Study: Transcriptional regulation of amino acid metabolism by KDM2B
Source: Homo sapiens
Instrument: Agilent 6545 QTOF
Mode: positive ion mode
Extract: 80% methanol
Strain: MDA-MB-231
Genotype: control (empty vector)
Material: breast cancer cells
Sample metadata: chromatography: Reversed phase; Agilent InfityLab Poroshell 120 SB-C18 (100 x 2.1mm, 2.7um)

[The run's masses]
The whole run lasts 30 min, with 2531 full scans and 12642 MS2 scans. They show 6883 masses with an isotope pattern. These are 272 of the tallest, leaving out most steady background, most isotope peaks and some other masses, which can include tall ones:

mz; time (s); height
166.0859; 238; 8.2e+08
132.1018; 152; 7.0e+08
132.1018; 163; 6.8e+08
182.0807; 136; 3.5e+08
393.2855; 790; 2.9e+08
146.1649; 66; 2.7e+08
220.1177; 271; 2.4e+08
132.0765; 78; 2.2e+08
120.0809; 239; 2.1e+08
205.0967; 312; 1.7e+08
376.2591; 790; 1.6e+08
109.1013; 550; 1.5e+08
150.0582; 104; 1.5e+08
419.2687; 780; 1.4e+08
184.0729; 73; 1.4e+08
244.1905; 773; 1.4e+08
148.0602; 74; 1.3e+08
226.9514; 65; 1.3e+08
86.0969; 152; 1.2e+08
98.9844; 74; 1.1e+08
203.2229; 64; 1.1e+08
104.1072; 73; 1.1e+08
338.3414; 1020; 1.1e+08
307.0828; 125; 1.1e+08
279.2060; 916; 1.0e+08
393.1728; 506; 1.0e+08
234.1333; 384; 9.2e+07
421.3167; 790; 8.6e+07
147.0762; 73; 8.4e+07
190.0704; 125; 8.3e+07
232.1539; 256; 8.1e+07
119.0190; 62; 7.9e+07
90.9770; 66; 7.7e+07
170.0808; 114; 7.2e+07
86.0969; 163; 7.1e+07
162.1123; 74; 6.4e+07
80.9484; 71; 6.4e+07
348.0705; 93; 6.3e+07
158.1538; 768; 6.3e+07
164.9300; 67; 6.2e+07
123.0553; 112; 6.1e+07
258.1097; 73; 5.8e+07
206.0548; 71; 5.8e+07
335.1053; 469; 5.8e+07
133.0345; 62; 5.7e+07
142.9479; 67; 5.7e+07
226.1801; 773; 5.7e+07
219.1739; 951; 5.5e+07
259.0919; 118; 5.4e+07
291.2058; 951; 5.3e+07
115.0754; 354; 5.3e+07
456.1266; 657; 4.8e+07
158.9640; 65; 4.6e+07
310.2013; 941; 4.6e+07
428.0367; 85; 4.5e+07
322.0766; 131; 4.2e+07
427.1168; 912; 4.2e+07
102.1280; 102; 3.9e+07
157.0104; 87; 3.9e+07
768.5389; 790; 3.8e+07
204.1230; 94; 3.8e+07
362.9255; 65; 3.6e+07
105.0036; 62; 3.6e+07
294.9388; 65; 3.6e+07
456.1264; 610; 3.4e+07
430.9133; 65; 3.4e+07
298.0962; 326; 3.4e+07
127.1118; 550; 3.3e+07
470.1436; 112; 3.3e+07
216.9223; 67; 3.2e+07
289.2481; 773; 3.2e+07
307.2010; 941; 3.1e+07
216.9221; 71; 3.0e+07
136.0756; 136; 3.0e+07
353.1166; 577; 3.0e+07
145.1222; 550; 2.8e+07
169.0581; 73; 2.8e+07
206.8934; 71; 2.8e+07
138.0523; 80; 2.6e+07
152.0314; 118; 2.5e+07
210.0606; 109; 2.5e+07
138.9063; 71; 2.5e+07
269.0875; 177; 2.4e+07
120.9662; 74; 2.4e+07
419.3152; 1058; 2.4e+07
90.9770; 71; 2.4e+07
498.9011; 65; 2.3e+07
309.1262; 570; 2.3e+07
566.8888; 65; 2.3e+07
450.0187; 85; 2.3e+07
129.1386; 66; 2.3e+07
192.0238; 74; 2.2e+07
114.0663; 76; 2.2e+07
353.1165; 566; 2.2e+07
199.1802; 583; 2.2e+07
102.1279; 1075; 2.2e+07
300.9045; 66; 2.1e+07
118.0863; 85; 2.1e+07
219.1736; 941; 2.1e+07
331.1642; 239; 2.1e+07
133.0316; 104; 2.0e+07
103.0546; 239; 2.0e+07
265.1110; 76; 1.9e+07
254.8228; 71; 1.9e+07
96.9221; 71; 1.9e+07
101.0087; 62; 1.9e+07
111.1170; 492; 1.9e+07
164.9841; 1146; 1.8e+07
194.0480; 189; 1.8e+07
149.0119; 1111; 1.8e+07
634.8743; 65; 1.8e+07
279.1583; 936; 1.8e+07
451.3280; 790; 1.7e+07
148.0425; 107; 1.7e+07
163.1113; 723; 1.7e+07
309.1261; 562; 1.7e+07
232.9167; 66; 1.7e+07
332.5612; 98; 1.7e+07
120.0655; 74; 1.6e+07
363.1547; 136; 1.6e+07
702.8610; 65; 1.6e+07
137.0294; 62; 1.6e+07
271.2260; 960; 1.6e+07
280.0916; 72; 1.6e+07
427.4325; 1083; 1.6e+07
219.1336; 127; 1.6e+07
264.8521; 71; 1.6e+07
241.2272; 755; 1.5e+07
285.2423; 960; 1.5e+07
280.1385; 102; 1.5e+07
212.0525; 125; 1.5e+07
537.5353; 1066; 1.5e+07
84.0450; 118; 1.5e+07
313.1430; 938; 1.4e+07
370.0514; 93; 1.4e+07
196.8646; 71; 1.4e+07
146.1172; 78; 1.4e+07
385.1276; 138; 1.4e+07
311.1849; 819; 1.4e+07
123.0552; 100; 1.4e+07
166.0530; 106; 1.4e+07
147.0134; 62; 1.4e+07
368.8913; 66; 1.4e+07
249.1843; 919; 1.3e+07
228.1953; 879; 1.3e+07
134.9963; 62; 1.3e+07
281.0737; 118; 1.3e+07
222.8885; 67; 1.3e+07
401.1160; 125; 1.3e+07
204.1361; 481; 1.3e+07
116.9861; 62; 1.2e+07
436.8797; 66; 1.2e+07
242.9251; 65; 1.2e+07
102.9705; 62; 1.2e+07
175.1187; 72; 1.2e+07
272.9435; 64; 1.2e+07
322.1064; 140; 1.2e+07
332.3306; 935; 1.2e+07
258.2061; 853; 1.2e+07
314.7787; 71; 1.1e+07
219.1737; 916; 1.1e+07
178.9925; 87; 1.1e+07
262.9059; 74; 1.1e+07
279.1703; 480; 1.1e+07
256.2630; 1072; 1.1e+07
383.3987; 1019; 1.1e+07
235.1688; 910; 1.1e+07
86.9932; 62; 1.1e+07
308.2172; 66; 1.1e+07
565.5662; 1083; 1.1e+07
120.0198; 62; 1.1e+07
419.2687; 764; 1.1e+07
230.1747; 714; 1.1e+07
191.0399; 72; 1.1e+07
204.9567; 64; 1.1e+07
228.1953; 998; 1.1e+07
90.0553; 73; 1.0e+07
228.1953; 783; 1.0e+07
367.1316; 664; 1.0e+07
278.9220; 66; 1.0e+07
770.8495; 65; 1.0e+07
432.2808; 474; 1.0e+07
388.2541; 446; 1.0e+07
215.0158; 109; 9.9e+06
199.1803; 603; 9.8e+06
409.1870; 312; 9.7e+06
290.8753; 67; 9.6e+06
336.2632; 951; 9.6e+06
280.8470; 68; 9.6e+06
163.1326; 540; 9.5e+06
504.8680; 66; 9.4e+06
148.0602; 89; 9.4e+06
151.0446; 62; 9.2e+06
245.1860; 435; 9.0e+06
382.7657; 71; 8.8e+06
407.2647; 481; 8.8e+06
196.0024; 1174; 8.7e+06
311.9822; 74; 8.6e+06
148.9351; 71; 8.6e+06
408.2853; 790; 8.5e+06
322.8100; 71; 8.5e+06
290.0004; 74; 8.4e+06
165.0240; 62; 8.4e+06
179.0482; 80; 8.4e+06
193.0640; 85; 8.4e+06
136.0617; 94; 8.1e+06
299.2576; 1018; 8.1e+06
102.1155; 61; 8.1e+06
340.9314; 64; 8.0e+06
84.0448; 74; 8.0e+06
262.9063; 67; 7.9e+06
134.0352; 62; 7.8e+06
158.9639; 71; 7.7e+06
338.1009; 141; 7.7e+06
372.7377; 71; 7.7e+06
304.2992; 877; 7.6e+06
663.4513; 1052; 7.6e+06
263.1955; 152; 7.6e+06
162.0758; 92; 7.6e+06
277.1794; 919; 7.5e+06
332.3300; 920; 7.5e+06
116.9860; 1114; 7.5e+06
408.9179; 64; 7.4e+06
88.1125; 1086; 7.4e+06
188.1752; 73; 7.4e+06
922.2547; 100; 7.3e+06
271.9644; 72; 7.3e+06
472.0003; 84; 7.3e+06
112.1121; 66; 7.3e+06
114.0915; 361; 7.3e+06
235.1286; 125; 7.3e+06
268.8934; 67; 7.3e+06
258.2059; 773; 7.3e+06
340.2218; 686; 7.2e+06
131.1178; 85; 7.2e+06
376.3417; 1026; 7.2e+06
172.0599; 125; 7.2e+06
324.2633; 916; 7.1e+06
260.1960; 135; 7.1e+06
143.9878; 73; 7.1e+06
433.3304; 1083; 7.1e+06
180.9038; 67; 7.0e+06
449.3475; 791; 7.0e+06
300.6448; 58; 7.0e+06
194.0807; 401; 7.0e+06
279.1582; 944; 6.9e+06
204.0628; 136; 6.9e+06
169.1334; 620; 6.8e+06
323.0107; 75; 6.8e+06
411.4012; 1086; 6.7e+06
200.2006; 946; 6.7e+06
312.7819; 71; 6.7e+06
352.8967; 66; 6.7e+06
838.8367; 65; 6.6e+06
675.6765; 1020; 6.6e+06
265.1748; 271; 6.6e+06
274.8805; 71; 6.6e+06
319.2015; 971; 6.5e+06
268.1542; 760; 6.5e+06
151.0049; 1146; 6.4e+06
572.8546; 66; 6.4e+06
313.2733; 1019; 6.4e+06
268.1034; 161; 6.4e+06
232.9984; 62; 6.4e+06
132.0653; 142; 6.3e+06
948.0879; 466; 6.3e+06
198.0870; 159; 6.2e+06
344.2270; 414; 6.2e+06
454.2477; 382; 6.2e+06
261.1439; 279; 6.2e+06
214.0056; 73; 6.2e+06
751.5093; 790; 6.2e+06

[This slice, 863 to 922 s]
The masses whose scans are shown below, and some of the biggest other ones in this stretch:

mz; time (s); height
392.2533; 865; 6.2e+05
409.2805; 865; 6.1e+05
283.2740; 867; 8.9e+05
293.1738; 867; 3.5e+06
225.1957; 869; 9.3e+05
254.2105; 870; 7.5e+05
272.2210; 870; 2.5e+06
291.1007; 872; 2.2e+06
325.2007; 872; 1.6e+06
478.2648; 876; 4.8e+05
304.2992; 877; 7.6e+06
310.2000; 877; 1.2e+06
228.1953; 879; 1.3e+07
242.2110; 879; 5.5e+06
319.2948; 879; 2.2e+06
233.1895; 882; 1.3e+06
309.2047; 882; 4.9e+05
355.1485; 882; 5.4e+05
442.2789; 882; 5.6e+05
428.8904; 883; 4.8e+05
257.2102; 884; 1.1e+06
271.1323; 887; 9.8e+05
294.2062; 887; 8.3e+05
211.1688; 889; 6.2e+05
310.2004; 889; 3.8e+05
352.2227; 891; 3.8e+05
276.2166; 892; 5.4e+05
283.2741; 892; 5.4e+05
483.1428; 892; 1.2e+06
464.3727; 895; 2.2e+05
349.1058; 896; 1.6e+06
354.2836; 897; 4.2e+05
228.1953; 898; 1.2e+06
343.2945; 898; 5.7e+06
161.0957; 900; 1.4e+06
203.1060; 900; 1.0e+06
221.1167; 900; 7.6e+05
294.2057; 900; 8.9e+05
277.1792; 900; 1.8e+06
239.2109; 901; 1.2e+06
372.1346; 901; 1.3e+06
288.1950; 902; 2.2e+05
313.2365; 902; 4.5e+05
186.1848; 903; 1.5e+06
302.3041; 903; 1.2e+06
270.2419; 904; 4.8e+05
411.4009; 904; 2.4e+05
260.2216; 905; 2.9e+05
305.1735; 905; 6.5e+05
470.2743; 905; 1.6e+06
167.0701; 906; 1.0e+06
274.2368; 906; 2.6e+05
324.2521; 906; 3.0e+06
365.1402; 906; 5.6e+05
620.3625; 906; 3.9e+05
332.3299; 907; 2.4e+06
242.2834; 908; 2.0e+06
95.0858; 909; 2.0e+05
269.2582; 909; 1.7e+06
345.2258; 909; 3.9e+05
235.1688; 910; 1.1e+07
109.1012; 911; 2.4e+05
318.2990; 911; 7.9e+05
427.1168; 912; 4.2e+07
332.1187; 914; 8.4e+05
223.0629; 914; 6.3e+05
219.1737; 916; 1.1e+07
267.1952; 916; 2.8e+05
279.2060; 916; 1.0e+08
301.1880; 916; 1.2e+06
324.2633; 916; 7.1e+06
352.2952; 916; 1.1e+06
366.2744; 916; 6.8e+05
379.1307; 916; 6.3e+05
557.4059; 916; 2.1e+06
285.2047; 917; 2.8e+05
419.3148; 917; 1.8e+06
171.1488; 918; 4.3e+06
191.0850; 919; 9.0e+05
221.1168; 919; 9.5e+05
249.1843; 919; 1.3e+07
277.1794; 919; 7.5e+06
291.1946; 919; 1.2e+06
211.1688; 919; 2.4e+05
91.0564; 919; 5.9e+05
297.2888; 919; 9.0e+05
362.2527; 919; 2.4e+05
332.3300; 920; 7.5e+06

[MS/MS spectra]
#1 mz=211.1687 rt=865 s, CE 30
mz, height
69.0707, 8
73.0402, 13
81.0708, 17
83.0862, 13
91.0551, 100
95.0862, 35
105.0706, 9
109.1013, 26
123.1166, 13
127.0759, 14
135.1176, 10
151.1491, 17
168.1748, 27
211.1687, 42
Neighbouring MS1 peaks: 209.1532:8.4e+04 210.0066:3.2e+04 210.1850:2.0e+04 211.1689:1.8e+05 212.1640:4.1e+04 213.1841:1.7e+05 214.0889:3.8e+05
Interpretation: The ion is C13H23O2+.
Fragment ions:
69.0707 = C5H9+
81.0708 = C6H9+
83.0862 = C6H11+
91.0551 = C7H7+
95.0862 = C7H11+
105.0706 = C8H9+
109.1013 = C8H13+
123.1166 = C9H15+ (loss of C4H8O2)
127.0759 = C7H11O2+ (loss of C6H12)
135.1176 = C10H15+ (loss of C3H8O2)
151.1491 = C11H19+ (loss of C2H4O2)
211.1687 = C13H23O2+ (precursor)

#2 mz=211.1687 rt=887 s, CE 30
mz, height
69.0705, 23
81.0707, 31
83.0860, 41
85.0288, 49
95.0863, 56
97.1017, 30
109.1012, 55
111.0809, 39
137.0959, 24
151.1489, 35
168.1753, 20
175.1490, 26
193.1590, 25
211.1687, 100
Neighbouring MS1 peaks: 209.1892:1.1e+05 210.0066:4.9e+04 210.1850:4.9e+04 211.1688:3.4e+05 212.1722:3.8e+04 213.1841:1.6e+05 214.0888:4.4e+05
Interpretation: The ion is C13H23O2+.
Fragment ions:
69.0705 = C5H9+
81.0707 = C6H9+
83.0860 = C6H11+
85.0288 = C4H5O2+
95.0863 = C7H11+
97.1017 = C7H13+
109.1012 = C8H13+
111.0809 = C7H11O+
137.0959 = C9H13O+ (loss of C4H10O)
151.1489 = C11H19+ (loss of C2H4O2)
175.1490 = C13H19+ (loss of 2 H2O)
193.1590 = C13H21O+ (loss of H2O)
211.1687 = C13H23O2+ (precursor)

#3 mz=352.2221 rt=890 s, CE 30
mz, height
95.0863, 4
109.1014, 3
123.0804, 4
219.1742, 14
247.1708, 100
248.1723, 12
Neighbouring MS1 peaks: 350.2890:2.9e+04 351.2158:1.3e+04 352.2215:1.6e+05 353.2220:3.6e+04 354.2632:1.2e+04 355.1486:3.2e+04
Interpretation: Best formula C18H29N3O4 as [M+H]+; not identified further.
Fragment ions:
247.1708 = C16H23O2+

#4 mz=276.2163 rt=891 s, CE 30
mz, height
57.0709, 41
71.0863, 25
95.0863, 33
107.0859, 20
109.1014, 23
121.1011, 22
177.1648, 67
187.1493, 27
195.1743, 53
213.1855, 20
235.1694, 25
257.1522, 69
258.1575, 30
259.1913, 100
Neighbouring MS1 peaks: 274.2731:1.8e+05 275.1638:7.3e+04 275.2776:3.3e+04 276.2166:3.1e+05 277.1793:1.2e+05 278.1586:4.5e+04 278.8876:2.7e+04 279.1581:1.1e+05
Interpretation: C14H30NO4+; most likely C14H26O4 as [M+NH4]+. No structure assigned.
Fragment ions:
57.0709 = C4H9+
71.0863 = C5H11+
95.0863 = C7H11+
107.0859 = C8H11+
109.1014 = C8H13+
121.1011 = C9H13+
177.1648 = C13H21+
187.1493 = C14H19+
195.1743 = C13H23O+
213.1855 = C13H25O2+ (loss of CH5NO2)
259.1913 = C14H27O4+ (loss of NH3)
Candidates for C14H26O4 [M+NH4]+, with the chance of each:
Tetradecanedioic acid, O=C(O)CCCCCCCCCCCCC(=O)O, p=0.28
none of these, p=0.72

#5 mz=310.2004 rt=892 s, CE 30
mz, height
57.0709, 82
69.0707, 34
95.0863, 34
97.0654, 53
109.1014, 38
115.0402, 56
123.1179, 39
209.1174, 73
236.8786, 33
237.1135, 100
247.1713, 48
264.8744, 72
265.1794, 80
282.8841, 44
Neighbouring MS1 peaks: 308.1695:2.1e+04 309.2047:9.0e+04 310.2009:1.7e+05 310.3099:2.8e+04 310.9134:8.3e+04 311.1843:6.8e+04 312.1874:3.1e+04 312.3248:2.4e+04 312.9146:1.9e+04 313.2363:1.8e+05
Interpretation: The ion is C17H28NO4+.
Fragment ions:
57.0709 = C4H9+
69.0707 = C5H9+
95.0863 = C7H11+
97.0654 = C6H9O+
109.1014 = C8H13+
115.0402 = C5H7O3+
123.1179 = C9H15+
209.1174 = C12H17O3+
237.1135 = C13H17O4+ (loss of C4H11N)

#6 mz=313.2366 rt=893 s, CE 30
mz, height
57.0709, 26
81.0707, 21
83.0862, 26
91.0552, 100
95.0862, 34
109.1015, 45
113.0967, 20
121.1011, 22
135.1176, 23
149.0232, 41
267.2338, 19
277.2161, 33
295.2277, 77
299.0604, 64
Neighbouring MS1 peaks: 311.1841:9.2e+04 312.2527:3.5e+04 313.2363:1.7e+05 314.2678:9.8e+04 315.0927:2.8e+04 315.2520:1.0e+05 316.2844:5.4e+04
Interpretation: The ion is C18H33O4+.
Fragment ions:
57.0709 = C4H9+
81.0707 = C6H9+
83.0862 = C6H11+
91.0552 = C7H7+
95.0862 = C7H11+
109.1015 = C8H13+
113.0967 = C7H13O+
121.1011 = C9H13+
135.1176 = C10H15+
267.2338 = C17H31O2+ (loss of CH2O2)
295.2277 = C18H31O3+ (loss of H2O)

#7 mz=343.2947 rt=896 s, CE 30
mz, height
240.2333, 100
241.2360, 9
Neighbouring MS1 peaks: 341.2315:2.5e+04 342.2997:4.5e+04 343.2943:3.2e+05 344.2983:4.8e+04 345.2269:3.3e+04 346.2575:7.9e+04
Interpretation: The ion is C19H39N2O3+.
Fragment ions:
240.2333 = C15H30NO+

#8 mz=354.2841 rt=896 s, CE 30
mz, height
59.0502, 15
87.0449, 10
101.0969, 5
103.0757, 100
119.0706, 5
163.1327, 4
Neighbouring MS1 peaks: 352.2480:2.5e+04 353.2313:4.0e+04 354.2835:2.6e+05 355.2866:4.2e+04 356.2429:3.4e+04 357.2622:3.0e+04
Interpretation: C17H40NO6+; most likely C17H36O6 as [M+NH4]+. No structure assigned.
Fragment ions:
59.0502 = C3H7O+
87.0449 = C4H7O2+
101.0969 = C6H13O+
103.0757 = C5H11O2+
119.0706 = C5H11O3+
163.1327 = C8H19O3+
Candidates for C17H36O6 [M+NH4]+, with the chance of each:
CCCCOCCOCCOCOCCOCCOCCCC, p=0.42
none of these, p=0.58

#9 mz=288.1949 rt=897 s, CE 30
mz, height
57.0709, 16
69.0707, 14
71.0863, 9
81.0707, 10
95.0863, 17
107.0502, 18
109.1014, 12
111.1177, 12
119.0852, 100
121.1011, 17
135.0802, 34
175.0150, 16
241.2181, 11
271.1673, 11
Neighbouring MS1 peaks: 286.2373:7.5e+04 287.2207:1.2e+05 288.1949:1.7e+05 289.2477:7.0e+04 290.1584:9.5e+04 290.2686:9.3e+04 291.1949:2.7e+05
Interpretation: C18H26NO2+; most likely C18H22O2 as [M+NH4]+. No structure assigned.
Fragment ions:
57.0709 = C4H9+
69.0707 = C5H9+
71.0863 = C5H11+
81.0707 = C6H9+
95.0863 = C7H11+
107.0502 = C7H7O+
109.1014 = C8H13+
111.1177 = C8H15+
119.0852 = C9H11+
121.1011 = C9H13+
135.0802 = C9H11O+
Candidates for C18H22O2 [M+NH4]+, with the chance of each:
Dicumyl peroxide, CC(C)(OOC(C)(C)c1ccccc1)c1ccccc1, p=0.16
none of these, p=0.84

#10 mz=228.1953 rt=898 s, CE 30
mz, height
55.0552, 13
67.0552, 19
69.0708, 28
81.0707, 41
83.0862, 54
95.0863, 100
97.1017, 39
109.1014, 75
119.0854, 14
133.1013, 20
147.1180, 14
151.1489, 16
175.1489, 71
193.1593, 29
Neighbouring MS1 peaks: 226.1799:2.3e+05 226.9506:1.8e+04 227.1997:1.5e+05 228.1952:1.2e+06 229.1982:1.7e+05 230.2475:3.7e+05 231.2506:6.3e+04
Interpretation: The ion is C13H26NO2+. Class: Fatty Acyls.
Fragment ions:
55.0552 = C4H7+
67.0552 = C5H7+
69.0708 = C5H9+
81.0707 = C6H9+
83.0862 = C6H11+
95.0863 = C7H11+
97.1017 = C7H13+
109.1014 = C8H13+
119.0854 = C9H11+
133.1013 = C10H13+
147.1180 = C11H15+
151.1489 = C11H19+ (loss of C2H7NO2)
175.1489 = C13H19+ (loss of 2 H2O + NH3)
193.1593 = C13H21O+ (loss of H2O + NH3)

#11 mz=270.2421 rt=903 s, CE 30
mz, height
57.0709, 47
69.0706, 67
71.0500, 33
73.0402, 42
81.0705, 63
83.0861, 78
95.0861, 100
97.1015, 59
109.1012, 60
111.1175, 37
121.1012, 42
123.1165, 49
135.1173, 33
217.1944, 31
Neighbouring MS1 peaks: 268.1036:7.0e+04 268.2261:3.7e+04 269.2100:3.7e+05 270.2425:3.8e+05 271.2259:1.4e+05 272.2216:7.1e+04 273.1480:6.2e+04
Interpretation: The ion is C16H32NO2+.
Fragment ions:
57.0709 = C4H9+
69.0706 = C5H9+
71.0500 = C4H7O+
81.0705 = C6H9+
83.0861 = C6H11+
95.0861 = C7H11+
97.1015 = C7H13+
109.1012 = C8H13+
111.1175 = C8H15+
121.1012 = C9H13+
123.1165 = C9H15+
135.1173 = C10H15+

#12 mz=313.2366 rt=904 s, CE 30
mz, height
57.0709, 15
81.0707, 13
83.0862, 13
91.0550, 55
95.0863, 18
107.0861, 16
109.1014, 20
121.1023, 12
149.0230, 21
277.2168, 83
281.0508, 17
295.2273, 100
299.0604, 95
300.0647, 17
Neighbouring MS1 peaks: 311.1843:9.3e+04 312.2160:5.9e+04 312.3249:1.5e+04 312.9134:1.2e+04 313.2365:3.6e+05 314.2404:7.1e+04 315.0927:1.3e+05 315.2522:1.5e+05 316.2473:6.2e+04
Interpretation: Precursor loses H2O to 295.2273, 2 H2O to 277.2168. Fragments with one fitting formula: 109.1014 C8H13+, 107.0861 C8H11+, 95.0863 C7H11+, 91.0550 C7H7+, 83.0862 C6H11+, 81.0707 C6H9+. Commonly read as 91.0550 (benzyl or tropylium), though other structures fit.

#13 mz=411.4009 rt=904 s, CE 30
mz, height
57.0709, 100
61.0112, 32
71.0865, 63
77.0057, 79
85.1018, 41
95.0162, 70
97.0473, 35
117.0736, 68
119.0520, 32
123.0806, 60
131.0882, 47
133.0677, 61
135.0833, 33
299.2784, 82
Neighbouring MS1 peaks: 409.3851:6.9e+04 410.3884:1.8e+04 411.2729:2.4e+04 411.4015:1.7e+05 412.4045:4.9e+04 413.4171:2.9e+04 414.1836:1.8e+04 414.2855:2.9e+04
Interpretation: Fragments with one fitting formula: 123.0806 C8H11O+, 85.1018 C6H13+.

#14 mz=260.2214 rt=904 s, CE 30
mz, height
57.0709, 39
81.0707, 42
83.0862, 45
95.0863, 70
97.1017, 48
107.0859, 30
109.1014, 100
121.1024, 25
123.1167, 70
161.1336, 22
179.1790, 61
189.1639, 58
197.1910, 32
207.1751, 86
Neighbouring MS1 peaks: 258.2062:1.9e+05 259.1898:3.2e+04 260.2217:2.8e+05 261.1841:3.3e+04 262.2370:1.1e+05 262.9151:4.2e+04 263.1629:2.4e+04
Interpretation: C14H30NO3+; most likely C14H26O3 as [M+NH4]+. No structure assigned.
Fragment ions:
57.0709 = C4H9+
81.0707 = C6H9+
83.0862 = C6H11+
95.0863 = C7H11+
97.1017 = C7H13+
107.0859 = C8H11+
109.1014 = C8H13+
121.1024 = C9H13+
123.1167 = C9H15+
161.1336 = C12H17+
189.1639 = C14H21+
197.1910 = C13H25O+ (loss of CH5NO2)
207.1751 = C14H23O+ (loss of 2 H2O + NH3)

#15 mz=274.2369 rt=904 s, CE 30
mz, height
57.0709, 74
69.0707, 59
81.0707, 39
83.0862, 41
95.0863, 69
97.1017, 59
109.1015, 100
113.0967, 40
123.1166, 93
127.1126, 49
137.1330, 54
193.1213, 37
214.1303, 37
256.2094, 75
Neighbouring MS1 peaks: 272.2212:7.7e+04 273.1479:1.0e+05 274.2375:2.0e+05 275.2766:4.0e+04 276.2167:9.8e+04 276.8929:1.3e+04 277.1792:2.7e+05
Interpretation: C15H32NO3+; most likely C15H28O3 as [M+NH4]+. No structure assigned.
Fragment ions:
57.0709 = C4H9+
69.0707 = C5H9+
81.0707 = C6H9+
83.0862 = C6H11+
95.0863 = C7H11+
97.1017 = C7H13+
109.1015 = C8H13+
113.0967 = C7H13O+
123.1166 = C9H15+
127.1126 = C8H15O+
137.1330 = C10H17+

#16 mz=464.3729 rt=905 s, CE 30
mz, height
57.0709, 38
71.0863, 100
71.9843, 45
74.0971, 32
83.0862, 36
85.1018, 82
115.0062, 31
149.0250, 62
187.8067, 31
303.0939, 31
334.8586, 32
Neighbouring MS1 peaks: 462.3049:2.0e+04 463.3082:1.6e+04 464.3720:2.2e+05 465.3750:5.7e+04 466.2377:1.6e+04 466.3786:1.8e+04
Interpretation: The ion is C28H50NO4+.
Fragment ions:
57.0709 = C4H9+
71.0863 = C5H11+
83.0862 = C6H11+
85.1018 = C6H13+

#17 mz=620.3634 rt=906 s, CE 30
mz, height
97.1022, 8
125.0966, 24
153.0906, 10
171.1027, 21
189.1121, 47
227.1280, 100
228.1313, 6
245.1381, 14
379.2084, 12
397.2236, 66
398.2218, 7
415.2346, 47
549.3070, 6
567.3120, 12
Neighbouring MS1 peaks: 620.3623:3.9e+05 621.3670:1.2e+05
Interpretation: Best ion formula, uncertain: C30H54NO12+.
Fragment ions:
97.1022 = C7H13+
125.0966 = C8H13O+
171.1027 = C9H15O3+
189.1121 = C9H17O4+
227.1280 = C12H19O4+
397.2236 = C21H33O7+
415.2346 = C21H35O8+
549.3070 = C30H45O9+

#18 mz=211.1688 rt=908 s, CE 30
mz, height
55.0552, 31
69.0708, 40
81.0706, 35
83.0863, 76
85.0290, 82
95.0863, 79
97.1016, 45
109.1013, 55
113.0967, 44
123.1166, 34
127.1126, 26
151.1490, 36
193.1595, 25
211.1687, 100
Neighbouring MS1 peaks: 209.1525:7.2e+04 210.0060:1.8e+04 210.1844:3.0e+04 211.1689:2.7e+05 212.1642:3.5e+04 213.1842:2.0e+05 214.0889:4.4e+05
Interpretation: The ion is C13H23O2+.
Fragment ions:
55.0552 = C4H7+
69.0708 = C5H9+
81.0706 = C6H9+
83.0863 = C6H11+
85.0290 = C4H5O2+
95.0863 = C7H11+
97.1016 = C7H13+
109.1013 = C8H13+
113.0967 = C7H13O+ (loss of C6H10O)
123.1166 = C9H15+ (loss of C4H8O2)
127.1126 = C8H15O+ (loss of C5H8O)
151.1490 = C11H19+ (loss of C2H4O2)
193.1595 = C13H21O+ (loss of H2O)
211.1687 = C13H23O2+ (precursor)

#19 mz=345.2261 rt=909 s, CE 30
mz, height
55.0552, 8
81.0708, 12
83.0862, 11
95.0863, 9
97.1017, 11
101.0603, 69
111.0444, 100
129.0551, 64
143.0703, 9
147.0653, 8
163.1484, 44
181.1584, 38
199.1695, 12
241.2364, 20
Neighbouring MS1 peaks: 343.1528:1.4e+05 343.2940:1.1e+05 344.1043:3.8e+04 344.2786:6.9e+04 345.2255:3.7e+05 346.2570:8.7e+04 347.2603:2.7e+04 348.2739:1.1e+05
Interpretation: C18H33O6+; most likely C18H32O6 as [M+H]+. No structure assigned.
Fragment ions:
55.0552 = C4H7+
81.0708 = C6H9+
83.0862 = C6H11+
95.0863 = C7H11+
97.1017 = C7H13+
101.0603 = C5H9O2+
111.0444 = C6H7O2+
129.0551 = C6H9O3+
143.0703 = C7H11O3+
147.0653 = C6H11O4+
163.1484 = C12H19+
199.1695 = C12H23O2+
Candidates for C18H32O6 [M+H]+, with the chance of each:
O=C(O)CCCCCCCCCCCOC(=O)CCCCC(=O)O (in silico), p=0.13
none of these, p=0.87

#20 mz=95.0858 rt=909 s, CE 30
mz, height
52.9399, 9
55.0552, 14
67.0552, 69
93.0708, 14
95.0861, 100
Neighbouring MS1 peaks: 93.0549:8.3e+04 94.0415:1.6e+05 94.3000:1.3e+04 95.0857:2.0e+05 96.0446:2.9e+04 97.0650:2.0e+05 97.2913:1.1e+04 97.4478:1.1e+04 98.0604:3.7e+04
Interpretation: The ion is C7H11+.
Fragment ions:
55.0552 = C4H7+ (loss of C3H4)
67.0552 = C5H7+ (loss of C2H4)
95.0861 = C7H11+ (precursor)

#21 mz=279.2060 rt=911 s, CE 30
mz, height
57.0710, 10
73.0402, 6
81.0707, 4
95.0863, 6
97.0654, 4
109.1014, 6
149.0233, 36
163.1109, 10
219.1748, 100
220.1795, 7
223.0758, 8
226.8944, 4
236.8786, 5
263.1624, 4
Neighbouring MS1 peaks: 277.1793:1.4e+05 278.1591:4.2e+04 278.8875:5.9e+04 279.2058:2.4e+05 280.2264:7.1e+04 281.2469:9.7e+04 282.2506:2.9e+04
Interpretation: C16H27N2O2+; most likely C16H26N2O2 as [M+H]+. No structure assigned.
Fragment ions:
57.0710 = C4H9+
73.0402 = C2H5N2O+
81.0707 = C6H9+
95.0863 = C7H11+
109.1014 = C8H13+
219.1748 = C15H23O+ (loss of CH4N2O)
Candidates for C16H26N2O2 [M+H]+, with the chance of each:
(3,5-ditert-butyl-4-hydroxyphenyl)methylurea, CC(C)(C)c1cc(CNC(N)=O)cc(C(C)(C)C)c1O, p=0.26
CN(Cc1cc(C(C)(C)C)c(O)c(C(C)(C)C)c1)N=O (in silico), p=0.12
none of these, p=0.62

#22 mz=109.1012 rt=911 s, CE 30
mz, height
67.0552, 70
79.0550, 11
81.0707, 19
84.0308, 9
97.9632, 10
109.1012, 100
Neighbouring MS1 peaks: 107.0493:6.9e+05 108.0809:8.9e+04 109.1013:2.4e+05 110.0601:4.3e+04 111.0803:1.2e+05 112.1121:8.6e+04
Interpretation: The ion is C8H13+.
Fragment ions:
67.0552 = C5H7+ (loss of C3H6)
79.0550 = C6H7+ (loss of C2H6)
81.0707 = C6H9+ (loss of C2H4)
109.1012 = C8H13+ (precursor)

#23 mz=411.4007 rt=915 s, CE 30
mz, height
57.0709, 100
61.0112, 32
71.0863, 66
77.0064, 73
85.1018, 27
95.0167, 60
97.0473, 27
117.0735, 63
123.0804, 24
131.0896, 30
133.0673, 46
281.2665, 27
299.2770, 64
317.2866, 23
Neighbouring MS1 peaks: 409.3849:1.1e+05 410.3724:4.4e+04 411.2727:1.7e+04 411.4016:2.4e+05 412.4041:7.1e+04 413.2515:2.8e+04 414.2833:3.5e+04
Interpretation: Fragments with one fitting formula: 85.1018 C6H13+, 71.0863 C5H11+.

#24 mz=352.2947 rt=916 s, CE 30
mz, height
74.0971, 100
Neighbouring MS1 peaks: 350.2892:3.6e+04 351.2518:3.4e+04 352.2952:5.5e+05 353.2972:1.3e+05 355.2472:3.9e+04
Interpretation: Formula C20H37N3O2 ([M+H]+), rings plus double bonds: 4. No structure assigned.
Fragment ions:
74.0971 = C4H12N+

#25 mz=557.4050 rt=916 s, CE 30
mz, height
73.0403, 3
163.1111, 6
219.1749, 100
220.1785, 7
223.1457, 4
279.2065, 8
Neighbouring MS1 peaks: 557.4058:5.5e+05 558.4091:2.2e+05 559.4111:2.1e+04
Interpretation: Comes out with scan 21, and together they fit one molecule, C16H26N2O2, as [M+H]+ there and [2M+H]+ here. The ion is then C32H53N4O4+.
Fragment ions:
219.1749 = C15H23O+
223.1457 = C12H19N2O2+
Candidates for C16H26N2O2 [2M+H]+, with the chance of each:
(3,5-ditert-butyl-4-hydroxyphenyl)methylurea, CC(C)(C)c1cc(CNC(N)=O)cc(C(C)(C)C)c1O, p=0.29
CN(Cc1cc(C(C)(C)C)c(O)c(C(C)(C)C)c1)N=O (in silico), p=0.10
none of these, p=0.61

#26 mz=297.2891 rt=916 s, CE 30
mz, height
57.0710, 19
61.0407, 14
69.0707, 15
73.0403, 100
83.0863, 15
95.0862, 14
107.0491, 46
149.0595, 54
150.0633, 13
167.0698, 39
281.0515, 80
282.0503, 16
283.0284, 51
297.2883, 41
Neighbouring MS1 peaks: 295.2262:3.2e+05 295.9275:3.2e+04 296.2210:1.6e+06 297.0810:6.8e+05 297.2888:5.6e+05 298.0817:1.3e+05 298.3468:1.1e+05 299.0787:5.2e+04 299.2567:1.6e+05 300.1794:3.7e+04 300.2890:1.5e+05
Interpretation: Best ion formula, uncertain: C18H37N2O+. The spectrum may be mixed.

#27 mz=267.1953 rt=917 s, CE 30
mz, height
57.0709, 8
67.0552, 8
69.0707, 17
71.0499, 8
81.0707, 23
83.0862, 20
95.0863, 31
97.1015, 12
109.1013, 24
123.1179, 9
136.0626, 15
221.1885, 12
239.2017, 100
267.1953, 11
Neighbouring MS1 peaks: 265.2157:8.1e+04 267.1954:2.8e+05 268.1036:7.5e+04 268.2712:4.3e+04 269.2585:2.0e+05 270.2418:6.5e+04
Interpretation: The ion is C16H27O3+.
Fragment ions:
57.0709 = C4H9+
67.0552 = C5H7+
69.0707 = C5H9+
71.0499 = C4H7O+
81.0707 = C6H9+
83.0862 = C6H11+
95.0863 = C7H11+
97.1015 = C7H13+
109.1013 = C8H13+
123.1179 = C9H15+
239.2017 = C15H27O2+ (loss of CO)
267.1953 = C16H27O3+ (precursor)

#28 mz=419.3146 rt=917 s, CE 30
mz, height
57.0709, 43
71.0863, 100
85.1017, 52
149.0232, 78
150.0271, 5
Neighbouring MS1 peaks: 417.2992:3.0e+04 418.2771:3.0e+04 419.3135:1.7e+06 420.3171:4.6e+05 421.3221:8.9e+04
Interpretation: Fragments with one fitting formula: 85.1017 C6H13+, 71.0863 C5H11+.

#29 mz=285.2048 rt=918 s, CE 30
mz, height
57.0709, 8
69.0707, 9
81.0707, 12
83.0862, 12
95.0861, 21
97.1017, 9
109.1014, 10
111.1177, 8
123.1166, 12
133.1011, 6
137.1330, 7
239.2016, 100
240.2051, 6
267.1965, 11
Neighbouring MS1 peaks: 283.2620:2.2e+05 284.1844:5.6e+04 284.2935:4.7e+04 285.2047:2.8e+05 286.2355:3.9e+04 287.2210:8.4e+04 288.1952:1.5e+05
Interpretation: C16H29O4+; most likely C16H28O4 as [M+H]+. No structure assigned.
Fragment ions:
57.0709 = C4H9+
69.0707 = C5H9+
81.0707 = C6H9+
83.0862 = C6H11+
95.0861 = C7H11+
97.1017 = C7H13+
109.1014 = C8H13+
111.1177 = C8H15+
123.1166 = C9H15+
133.1011 = C10H13+
137.1330 = C10H17+
239.2016 = C15H27O2+ (loss of CH2O2)
267.1965 = C16H27O3+ (loss of H2O)

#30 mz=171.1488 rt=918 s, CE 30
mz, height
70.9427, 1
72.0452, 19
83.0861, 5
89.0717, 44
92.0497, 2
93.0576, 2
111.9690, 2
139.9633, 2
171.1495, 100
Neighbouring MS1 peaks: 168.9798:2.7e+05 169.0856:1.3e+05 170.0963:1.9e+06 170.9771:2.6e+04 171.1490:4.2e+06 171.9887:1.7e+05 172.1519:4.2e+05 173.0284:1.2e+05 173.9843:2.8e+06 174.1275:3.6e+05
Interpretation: [M+H]+ of C9H18N2O; best candidate, uncertain: 3-Cyclohexyl-1,1-dimethylurea, CN(C)C(=O)NC1CCCCC1.
Fragment ions:
72.0452 = C3H6NO+ (loss of C6H13N)
83.0861 = C6H11+ (loss of C3H8N2O)
89.0717 = C3H9N2O+ (loss of C6H10)
171.1495 = C9H19N2O+ (precursor)
Candidates for C9H18N2O [M+H]+, with the chance of each:
3-Cyclohexyl-1,1-dimethylurea, CN(C)C(=O)NC1CCCCC1, p=0.65
none of these, p=0.35

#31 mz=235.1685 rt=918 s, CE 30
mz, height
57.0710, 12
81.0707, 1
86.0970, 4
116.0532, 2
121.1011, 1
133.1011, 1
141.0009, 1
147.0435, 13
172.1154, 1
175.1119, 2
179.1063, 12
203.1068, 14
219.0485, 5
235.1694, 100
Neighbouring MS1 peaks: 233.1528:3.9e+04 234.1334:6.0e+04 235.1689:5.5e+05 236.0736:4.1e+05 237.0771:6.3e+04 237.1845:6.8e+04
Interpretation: Precursor loses C4H8 to 179.1063. Fragments with one fitting formula: 86.0970 C5H12N+, 81.0707 C6H9+. Commonly read as 86.0970 (leucine or isoleucine immonium), though other structures fit.

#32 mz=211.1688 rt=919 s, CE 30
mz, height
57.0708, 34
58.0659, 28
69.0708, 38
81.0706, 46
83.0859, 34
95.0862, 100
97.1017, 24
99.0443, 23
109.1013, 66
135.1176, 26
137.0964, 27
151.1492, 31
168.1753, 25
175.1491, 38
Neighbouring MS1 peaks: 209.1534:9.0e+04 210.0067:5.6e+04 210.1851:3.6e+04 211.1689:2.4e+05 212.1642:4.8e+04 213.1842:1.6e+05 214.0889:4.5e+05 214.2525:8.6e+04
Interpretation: The ion is C13H23O2+.
Fragment ions:
57.0708 = C4H9+
69.0708 = C5H9+
81.0706 = C6H9+
83.0859 = C6H11+
95.0862 = C7H11+
97.1017 = C7H13+
99.0443 = C5H7O2+
109.1013 = C8H13+
135.1176 = C10H15+ (loss of C3H8O2)
137.0964 = C9H13O+ (loss of C4H10O)
151.1492 = C11H19+ (loss of C2H4O2)
175.1491 = C13H19+ (loss of 2 H2O)

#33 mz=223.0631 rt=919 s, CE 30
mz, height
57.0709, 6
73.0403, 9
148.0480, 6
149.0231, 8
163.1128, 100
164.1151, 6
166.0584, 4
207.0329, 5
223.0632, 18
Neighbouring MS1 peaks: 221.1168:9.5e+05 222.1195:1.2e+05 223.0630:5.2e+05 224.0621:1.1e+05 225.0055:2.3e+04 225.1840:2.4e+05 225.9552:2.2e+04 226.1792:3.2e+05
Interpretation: Not annotated.

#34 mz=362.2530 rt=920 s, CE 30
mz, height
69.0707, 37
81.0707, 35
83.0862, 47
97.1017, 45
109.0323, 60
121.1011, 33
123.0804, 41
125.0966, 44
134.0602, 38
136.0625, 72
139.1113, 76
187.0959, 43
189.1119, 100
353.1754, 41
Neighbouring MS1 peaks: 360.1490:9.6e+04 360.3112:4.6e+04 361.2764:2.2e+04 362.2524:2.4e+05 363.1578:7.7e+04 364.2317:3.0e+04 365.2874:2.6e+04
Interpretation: The ion is C18H36NO6+. This scan alone may not settle the call.
Fragment ions:
69.0707 = C5H9+
81.0707 = C6H9+
83.0862 = C6H11+
97.1017 = C7H13+
121.1011 = C9H13+
123.0804 = C8H11O+
125.0966 = C8H13O+
139.1113 = C9H15O+
189.1119 = C9H17O4+

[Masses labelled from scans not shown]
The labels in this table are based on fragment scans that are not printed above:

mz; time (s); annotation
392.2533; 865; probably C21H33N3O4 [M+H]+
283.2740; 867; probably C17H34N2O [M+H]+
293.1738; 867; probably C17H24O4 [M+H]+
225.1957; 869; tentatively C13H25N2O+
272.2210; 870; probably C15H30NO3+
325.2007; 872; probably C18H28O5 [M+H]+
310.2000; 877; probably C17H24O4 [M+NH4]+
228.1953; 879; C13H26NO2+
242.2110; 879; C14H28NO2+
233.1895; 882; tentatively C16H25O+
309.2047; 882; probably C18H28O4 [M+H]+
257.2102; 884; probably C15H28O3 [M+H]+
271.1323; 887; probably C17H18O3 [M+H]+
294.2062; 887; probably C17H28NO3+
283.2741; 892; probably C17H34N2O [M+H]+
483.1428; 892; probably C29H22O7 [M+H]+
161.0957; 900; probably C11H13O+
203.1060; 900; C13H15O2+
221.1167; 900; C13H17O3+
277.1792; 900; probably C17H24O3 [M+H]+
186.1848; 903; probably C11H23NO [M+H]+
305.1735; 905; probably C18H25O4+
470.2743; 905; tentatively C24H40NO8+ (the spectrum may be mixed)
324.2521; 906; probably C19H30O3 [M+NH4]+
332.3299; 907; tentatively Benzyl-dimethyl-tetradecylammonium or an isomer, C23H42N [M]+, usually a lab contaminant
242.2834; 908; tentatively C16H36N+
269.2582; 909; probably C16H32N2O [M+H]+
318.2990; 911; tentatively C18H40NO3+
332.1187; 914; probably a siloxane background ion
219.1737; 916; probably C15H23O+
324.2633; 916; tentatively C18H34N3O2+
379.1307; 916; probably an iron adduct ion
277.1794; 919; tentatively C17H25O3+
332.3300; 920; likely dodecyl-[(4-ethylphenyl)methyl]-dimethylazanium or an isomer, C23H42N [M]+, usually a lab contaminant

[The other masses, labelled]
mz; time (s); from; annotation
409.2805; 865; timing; probably [M+NH4]+ of the molecule that gives 392.2533 (C21H33N3O4)
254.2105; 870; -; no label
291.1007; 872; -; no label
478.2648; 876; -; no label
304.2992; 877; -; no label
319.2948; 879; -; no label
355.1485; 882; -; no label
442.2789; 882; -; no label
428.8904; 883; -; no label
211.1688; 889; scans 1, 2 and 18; C13H23O2+
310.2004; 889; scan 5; C17H28NO4+
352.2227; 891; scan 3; probably C18H29N3O4 [M+H]+
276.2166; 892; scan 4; probably C14H26O4 [M+NH4]+
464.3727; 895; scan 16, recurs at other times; C28H50NO4+ (perhaps background, or a peak's tail)
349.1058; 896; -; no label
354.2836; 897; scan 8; probably C17H36O6 [M+NH4]+
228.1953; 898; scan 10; C13H26NO2+
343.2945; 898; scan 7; C19H39N2O3+
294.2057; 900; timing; probably [M+NH4]+ of the molecule that gives 277.1792 (C17H24O3)
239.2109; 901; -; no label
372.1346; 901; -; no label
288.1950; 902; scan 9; probably C18H22O2 [M+NH4]+
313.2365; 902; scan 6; C18H33O4+
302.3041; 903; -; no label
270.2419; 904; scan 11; C16H32NO2+
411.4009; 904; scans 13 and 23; no label
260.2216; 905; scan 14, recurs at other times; probably C14H26O3 [M+NH4]+ (perhaps background, or a peak's tail)
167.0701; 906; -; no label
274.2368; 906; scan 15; probably C15H28O3 [M+NH4]+
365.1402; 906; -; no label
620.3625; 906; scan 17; tentatively C30H54NO12+
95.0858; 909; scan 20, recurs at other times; C7H11+ (perhaps background, or a peak's tail)
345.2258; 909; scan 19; probably C18H32O6 [M+H]+
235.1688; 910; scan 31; no label
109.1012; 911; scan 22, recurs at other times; C8H13+ (perhaps background, or a peak's tail)
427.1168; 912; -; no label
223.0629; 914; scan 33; no label
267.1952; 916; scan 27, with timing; probably [M+H-H2O]+ of the molecule that gives 285.2047 (C16H28O4)
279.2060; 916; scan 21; probably C16H26N2O2 [M+H]+
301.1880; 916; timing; probably [M+Na]+ of the molecule that gives 279.2060 (C16H26N2O2)
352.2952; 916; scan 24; probably C20H37N3O2 [M+H]+
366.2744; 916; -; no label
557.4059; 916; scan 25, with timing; probably [2M+H]+ of the molecule that gives 279.2060 (C16H26N2O2)
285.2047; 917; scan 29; probably C16H28O4 [M+H]+
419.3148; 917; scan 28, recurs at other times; no label (perhaps background, or a peak's tail)
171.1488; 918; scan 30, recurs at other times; tentatively 3-Cyclohexyl-1,1-dimethylurea, C9H18N2O [M+H]+ (perhaps background, or a peak's tail)
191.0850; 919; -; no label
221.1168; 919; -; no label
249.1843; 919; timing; probably [M+H-2H2O]+ of the molecule that gives 285.2047 (C16H28O4)
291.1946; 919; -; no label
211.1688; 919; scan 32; C13H23O2+
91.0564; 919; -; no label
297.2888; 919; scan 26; tentatively C18H37N2O+ (the spectrum may be mixed)
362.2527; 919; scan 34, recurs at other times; probably C18H36NO6+ (perhaps background, or a peak's tail)

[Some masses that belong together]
- At 865 s, 2 masses probably come from one molecule, C21H33N3O4: 392.2533 [M+H]+ and 409.2805 [M+NH4]+.
- At 900 s, 2 masses probably come from one molecule, C17H24O3: 277.1792 [M+H]+ and 294.2057 [M+NH4]+.
- At 916 s, 3 masses probably come from one molecule, C16H26N2O2: 279.2060 [M+H]+, 301.1880 [M+Na]+ and 557.4059 [2M+H]+.
- At 917 s, 3 masses probably come from one molecule, C16H28O4: 285.2047 [M+H]+, 267.1952 [M+H-H2O]+ and 249.1843 [M+H-2H2O]+.